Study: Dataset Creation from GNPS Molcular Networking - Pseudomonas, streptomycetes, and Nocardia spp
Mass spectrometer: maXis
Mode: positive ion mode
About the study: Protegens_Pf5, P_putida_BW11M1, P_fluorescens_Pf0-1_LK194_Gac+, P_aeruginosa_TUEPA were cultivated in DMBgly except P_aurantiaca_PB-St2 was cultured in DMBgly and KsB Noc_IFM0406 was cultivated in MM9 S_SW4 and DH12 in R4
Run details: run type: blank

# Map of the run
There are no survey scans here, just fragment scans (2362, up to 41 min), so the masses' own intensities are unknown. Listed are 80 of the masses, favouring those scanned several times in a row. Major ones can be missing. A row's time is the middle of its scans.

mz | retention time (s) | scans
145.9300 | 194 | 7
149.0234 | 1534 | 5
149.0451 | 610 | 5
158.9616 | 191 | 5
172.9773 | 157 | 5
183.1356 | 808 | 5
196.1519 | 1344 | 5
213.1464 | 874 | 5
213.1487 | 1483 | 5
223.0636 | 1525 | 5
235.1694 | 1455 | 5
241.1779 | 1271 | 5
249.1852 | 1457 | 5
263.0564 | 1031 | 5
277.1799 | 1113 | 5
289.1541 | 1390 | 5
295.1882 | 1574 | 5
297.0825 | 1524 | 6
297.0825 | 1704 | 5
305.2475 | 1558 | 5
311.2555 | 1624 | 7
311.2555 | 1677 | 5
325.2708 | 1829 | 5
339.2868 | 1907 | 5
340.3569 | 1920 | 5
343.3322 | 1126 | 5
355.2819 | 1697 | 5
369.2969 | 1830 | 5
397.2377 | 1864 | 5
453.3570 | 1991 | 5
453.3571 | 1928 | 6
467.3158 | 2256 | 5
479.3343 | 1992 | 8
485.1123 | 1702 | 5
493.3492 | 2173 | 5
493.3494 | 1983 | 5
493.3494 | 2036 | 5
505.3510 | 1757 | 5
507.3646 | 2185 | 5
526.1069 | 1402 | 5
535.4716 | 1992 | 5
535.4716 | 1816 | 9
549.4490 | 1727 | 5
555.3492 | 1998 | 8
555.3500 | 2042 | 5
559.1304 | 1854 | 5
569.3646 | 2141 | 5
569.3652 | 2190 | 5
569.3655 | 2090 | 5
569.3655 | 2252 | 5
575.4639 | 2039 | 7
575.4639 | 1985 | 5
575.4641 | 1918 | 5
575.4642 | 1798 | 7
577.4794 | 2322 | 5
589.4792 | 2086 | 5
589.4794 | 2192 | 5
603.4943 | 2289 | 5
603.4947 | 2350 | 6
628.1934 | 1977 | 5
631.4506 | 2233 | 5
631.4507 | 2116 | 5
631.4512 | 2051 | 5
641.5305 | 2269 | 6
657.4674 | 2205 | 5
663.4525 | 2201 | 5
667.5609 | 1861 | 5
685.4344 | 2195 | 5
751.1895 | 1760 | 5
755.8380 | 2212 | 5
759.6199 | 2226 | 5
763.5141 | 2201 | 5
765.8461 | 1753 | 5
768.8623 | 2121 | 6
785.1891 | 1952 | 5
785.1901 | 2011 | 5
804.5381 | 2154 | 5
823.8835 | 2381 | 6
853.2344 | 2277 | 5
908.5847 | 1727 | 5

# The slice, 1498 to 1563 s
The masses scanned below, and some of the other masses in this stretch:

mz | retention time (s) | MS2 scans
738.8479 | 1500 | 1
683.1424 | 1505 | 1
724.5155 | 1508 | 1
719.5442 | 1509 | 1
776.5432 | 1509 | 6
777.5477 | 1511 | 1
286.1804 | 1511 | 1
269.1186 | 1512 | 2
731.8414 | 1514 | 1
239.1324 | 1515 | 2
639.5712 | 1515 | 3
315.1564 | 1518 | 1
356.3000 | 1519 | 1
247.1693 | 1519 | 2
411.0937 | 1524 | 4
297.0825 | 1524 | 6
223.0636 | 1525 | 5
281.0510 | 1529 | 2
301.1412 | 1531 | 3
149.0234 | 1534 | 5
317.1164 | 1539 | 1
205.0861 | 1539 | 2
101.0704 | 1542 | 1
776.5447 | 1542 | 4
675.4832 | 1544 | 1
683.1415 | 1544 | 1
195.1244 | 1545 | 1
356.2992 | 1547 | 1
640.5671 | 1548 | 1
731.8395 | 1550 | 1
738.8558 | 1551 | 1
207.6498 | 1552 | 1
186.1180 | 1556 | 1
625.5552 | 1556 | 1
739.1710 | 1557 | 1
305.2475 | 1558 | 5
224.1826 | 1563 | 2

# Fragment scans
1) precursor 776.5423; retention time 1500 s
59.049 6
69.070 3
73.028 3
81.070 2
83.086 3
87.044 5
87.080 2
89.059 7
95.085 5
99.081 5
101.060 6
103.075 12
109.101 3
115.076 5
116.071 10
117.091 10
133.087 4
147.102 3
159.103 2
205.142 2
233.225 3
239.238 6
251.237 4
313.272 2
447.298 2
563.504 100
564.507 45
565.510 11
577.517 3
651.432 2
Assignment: Tentatively the lipid PS 35:1 (C41H78NO10P, [M+H]+). Estimated probability 0.55.
Annotated peaks: 563.504 C36H67O4+; 239.238 C16H31O+; 117.091 C6H13O2+; 116.071 C5H10NO2+; 115.076 C6H11O2+; 103.075 C5H11O2+; 101.060 C5H9O2+; 99.081 C6H11O+; 95.085 C7H11+; 87.044 C4H7O2+; 59.049 C3H7O+

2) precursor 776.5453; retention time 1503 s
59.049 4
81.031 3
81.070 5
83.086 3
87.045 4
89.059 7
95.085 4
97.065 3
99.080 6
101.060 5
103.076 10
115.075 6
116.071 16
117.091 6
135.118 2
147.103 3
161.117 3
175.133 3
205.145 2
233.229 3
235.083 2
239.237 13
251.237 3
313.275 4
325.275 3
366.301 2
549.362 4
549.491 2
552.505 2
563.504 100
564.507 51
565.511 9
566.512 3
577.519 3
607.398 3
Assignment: Tentatively the lipid PS 35:1 (C41H78NO10P, [M+H]+). Estimated probability 0.55.
Annotated peaks: 564.507 C32H71NO4P+; 563.504 C36H67O4+; 239.237 C16H31O+; 117.091 C6H13O2+; 116.071 C5H10NO2+; 115.075 C6H11O2+; 103.076 C5H11O2+; 101.060 C5H9O2+; 99.080 C6H11O+; 95.085 C7H11+; 81.070 C6H9+; 59.049 C3H7O+

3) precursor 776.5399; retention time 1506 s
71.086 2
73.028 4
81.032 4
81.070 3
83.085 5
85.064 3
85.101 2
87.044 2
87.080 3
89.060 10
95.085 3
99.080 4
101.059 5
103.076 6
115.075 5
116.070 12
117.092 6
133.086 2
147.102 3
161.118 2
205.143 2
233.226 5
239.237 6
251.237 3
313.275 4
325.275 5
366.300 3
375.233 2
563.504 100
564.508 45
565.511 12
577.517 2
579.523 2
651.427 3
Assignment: Tentatively the lipid PS 35:1 (C41H78NO10P, [M+H]+). Estimated probability 0.55.
Annotated peaks: 563.504 C36H67O4+; 325.275 C20H37O3+; 239.237 C16H31O+; 233.226 C17H29+; 117.092 C6H13O2+; 116.070 C5H10NO2+; 115.075 C6H11O2+; 103.076 C5H11O2+; 101.059 C5H9O2+; 83.085 C6H11+; 73.028 C3H5O2+

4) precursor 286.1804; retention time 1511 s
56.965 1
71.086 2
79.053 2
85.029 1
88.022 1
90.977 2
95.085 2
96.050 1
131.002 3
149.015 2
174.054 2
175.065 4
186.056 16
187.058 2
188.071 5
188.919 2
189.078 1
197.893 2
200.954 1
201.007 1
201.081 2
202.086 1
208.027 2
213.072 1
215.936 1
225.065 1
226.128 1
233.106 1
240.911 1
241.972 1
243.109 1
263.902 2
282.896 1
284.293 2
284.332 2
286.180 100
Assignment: Tentative composition C18H24NO2+. Estimated probability 0.58.
Structure candidates for C18H23NO2 [M+H]+, most likely first: 1-hydroxy-2-(non-1-en-1-yl)quinolin-4-one, CCCCCCCC=Cc1cc(=O)c2ccccc2n1O, p=0.23; other, p=0.77
Annotated peaks: 286.180 C18H24NO2+ precursor; 202.086 C12H12NO2+; 188.071 C11H10NO2+; 186.056 C11H8NO2+; 174.054 C10H8NO2+; 95.085 C7H11+; 85.029 C4H5O2+; 79.053 C6H7+; 71.086 C5H11+

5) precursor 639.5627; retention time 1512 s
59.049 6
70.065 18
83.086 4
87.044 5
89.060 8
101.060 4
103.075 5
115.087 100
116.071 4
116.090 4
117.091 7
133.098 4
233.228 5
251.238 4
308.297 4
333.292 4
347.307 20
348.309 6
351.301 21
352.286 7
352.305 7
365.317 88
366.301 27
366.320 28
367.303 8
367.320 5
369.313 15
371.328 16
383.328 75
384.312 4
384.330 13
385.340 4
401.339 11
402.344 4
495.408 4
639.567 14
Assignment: Tentatively CCCCCCCCCCCCCC(=O)OC(CCCCCCCCCC)CCCCCCCC(=O)NC(CCCN)C(=O)O or a related isomer (C38H74N2O5, [M+H]+). Estimated probability 0.52.
Annotated peaks: 639.567 C38H75N2O5+ precursor; 495.408 C30H55O5+; 401.339 C22H45N2O4+; 385.340 C22H45N2O3+; 383.328 C22H43N2O3+; 371.328 C21H43N2O3+; 369.313 C21H41N2O3+; 366.301 C22H40NO3+; 365.317 C22H41N2O2+; 352.286 C21H38NO3+; 351.301 C21H39N2O2+; 347.307 C22H39N2O+; 333.292 C21H37N2O+; 233.228 C17H29+; 133.098 C5H13N2O2+; 116.071 C5H10NO2+; 115.087 C5H11N2O+; 103.075 C5H11O2+; 101.060 C5H9O2+; 87.044 C4H7O2+; 83.086 C6H11+; 70.065 C4H8N+; 59.049 C3H7O+

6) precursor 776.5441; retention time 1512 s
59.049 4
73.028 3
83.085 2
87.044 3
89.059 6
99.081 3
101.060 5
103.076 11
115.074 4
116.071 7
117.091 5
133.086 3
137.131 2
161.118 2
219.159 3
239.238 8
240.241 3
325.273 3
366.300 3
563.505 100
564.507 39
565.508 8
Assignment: Tentatively the lipid PS 35:1 (C41H78NO10P, [M+H]+). Estimated probability 0.56.
Annotated peaks: 563.505 C36H67O4+; 239.238 C16H31O+; 117.091 C6H13O2+; 116.071 C5H10NO2+; 115.074 C6H11O2+; 103.076 C5H11O2+; 101.060 C5H9O2+

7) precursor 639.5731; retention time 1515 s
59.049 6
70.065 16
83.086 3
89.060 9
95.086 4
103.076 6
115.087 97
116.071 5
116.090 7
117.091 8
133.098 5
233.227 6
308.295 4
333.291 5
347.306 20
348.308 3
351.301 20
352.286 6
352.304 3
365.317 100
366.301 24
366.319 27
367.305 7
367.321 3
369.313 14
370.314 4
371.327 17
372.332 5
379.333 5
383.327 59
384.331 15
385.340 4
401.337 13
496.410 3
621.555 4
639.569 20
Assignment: Ion C38H75N2O5+, likely [M+H]+ of C38H74N2O5; structure open. Estimated probability 1.00. Likely class: Carboxylic acids and derivatives.
Structure candidates for C38H74N2O5 [M+H]+, most likely first: CCCCCCCCCCCCCCCC(=O)OC(CCCCCCCCCCCCCC)CC(=O)NC(CCCN)C(=O)O, p=0.18; CC(C)CCCCCCCCCCCCC(=O)OC(CCCCCCCCCCCC(C)C)CC(=O)NC(CCCN)C(=O)O (in silico), p=0.03; other, p=0.79
Annotated peaks: 639.569 C38H75N2O5+ precursor; 401.337 C22H45N2O4+; 383.327 C22H43N2O3+; 379.333 C23H43N2O2+; 371.327 C21H43N2O3+; 369.313 C21H41N2O3+; 366.301 C22H40NO3+; 365.317 C22H41N2O2+; 352.286 C21H38NO3+; 347.306 C22H39N2O+; 333.291 C21H37N2O+; 308.295 C20H38NO+; 233.227 C17H29+; 133.098 C5H13N2O2+; 116.071 C5H10NO2+; 115.087 C5H11N2O+; 103.076 C5H11O2+; 70.065 C4H8N+; 59.049 C3H7O+

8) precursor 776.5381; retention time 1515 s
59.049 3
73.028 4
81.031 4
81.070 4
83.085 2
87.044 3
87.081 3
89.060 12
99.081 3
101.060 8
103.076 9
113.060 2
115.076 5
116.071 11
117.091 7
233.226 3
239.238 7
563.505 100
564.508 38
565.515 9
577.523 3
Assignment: Tentatively the lipid PS 35:1 (C41H78NO10P, [M+H]+). Estimated probability 0.56.
Annotated peaks: 563.505 C36H67O4+; 239.238 C16H31O+; 117.091 C6H13O2+; 116.071 C5H10NO2+; 115.076 C6H11O2+; 103.076 C5H11O2+; 101.060 C5H9O2+

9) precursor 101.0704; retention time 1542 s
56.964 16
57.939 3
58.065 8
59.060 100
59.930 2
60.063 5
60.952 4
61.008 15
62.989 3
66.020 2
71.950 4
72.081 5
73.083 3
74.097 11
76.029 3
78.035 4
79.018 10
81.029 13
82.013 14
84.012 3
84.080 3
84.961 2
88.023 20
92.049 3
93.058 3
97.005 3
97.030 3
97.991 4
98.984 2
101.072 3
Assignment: Tentative composition C4H9N2O+. Estimated probability 0.59.
Annotated peaks: 101.072 C4H9N2O+ precursor; 59.060 C2H7N2+; 58.065 C3H8N+

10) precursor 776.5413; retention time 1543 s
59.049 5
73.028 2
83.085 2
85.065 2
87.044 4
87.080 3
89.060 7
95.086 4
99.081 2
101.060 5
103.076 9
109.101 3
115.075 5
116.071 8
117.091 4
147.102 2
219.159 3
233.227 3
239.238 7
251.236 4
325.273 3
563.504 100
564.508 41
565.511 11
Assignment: Tentatively the lipid PS 35:1 (C41H78NO10P, [M+H]+). Estimated probability 0.56.
Annotated peaks: 563.504 C36H67O4+; 239.238 C16H31O+; 117.091 C6H13O2+; 116.071 C5H10NO2+; 115.075 C6H11O2+; 103.076 C5H11O2+; 101.060 C5H9O2+; 59.049 C3H7O+

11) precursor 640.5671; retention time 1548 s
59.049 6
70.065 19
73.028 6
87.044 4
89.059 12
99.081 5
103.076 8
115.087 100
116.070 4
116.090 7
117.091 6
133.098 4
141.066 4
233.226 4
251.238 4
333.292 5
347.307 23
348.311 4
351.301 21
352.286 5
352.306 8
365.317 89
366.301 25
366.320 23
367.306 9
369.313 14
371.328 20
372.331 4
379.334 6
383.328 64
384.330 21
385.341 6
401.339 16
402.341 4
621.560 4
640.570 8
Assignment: Tentatively CCCCCCCCCCCCCC(=O)OC(CCCCCCCCCC)CCCCCCCC(=O)NC(CCCN)C(=O)O or a related isomer (C38H74N2O5, [M+H]+). The selected precursor is its M+1 isotope peak. Estimated probability 0.51.

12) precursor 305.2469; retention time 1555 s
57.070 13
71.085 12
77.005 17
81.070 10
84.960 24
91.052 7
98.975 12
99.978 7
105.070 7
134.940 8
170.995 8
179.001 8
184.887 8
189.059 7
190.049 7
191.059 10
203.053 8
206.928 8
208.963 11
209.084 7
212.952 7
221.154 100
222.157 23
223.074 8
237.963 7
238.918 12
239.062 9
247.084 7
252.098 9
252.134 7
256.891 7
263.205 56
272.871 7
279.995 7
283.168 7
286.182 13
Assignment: Composition C20H33O2+; not identified further. A better scan would help confirm this. Much of the strong signal is not assigned to this ion.

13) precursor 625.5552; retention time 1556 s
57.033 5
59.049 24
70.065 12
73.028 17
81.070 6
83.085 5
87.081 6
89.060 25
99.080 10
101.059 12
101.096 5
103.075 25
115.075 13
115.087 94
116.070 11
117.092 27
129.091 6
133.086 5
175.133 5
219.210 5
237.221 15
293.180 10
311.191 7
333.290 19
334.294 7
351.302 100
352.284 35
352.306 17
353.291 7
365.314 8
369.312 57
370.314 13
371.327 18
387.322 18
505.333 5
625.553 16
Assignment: Tentatively 5-amino-2-(9-undecanoyloxyhenicosanoylamino)pentanoic acid, CCCCCCCCCCCCC(CCCCCCCC(=O)NC(CCCN)C(=O)O)OC(=O)CCCCCCCCCC or a related isomer (C37H72N2O5, [M+H]+). Estimated probability 0.52.
Annotated peaks: 625.553 C37H73N2O5+ precursor; 387.322 C21H43N2O4+; 371.327 C21H43N2O3+; 369.312 C21H41N2O3+; 365.314 C22H41N2O2+; 352.284 C21H38NO3+; 351.302 C21H39N2O2+; 333.290 C21H37N2O+; 237.221 C16H29O+; 219.210 C16H27+; 175.133 C9H19O3+; 129.091 C7H13O2+; 116.070 C5H10NO2+; 115.087 C5H11N2O+; 115.075 C6H11O2+; 103.075 C5H11O2+; 101.096 C6H13O+; 101.059 C5H9O2+; 99.080 C6H11O+; 87.081 C5H11O+; 83.085 C6H11+; 81.070 C6H9+; 73.028 C3H5O2+; 70.065 C4H8N+; 59.049 C3H7O+; 57.033 C3H5O+

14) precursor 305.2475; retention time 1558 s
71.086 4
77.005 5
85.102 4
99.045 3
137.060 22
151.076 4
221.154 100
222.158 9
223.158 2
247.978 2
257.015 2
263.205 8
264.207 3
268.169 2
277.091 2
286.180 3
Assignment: Composition C20H33O2+; not identified further. Estimated probability 0.98.
Annotated peaks: 221.154 C14H21O2+; 151.076 C9H11O2+; 137.060 C8H9O2+

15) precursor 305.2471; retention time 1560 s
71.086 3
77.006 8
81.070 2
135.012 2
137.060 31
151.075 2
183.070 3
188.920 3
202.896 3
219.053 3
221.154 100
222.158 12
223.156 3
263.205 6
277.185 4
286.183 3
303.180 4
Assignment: Composition C20H33O2+; not identified further. Estimated probability 0.98.
Annotated peaks: 221.154 C14H21O2+; 137.060 C8H9O2+

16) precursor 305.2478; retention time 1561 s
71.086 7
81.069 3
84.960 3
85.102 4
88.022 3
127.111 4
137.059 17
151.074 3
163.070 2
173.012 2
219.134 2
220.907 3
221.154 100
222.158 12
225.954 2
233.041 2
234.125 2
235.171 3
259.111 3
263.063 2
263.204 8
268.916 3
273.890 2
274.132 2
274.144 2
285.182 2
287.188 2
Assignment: Composition C20H33O2+; not identified further. Estimated probability 0.98.
Annotated peaks: 263.204 C17H27O2+; 221.154 C14H21O2+; 137.059 C8H9O2+; 71.086 C5H11+

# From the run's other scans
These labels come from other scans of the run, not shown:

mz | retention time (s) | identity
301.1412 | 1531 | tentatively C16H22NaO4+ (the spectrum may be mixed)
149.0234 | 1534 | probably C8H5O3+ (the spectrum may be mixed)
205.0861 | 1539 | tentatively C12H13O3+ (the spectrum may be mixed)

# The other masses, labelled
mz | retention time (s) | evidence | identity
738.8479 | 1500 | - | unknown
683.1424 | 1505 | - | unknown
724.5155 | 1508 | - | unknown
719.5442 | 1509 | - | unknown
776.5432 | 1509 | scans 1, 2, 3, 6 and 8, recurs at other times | tentatively PS 35:1, C41H78NO10P [M+H]+ (perhaps background, or a peak's tail)
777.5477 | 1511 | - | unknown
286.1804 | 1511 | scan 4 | tentatively C18H24NO2+
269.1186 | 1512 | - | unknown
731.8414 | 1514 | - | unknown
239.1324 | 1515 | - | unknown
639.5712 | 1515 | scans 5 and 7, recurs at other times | tentatively CCCCCCCCCCCCCC(=O)OC(CCCCCCCCCC)CCCCCCCC(=O)NC(CCCN)C(=O)O or an isomer, C38H74N2O5 [M+H]+ (perhaps background, or a peak's tail)
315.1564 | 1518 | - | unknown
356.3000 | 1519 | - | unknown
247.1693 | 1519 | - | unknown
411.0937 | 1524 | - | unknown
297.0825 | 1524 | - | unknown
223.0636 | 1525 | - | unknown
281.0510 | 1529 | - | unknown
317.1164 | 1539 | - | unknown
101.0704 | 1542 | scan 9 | tentatively C4H9N2O+
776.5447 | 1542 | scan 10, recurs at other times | tentatively PS 35:1, C41H78NO10P [M+H]+ (perhaps background, or a peak's tail)
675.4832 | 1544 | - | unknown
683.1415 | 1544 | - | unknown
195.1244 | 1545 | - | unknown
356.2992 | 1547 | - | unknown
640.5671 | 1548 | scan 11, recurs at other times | perhaps an isotope peak of C38H75N2O5+ (perhaps background, or a peak's tail)
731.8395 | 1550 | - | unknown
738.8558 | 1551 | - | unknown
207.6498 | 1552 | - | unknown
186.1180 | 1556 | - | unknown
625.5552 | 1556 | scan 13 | tentatively 5-amino-2-(9-undecanoyloxyhenicosanoylamino)pentanoic acid or an isomer, C37H72N2O5 [M+H]+
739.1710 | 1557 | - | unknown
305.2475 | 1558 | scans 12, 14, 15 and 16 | probably C20H33O2+ (the spectrum may be mixed)
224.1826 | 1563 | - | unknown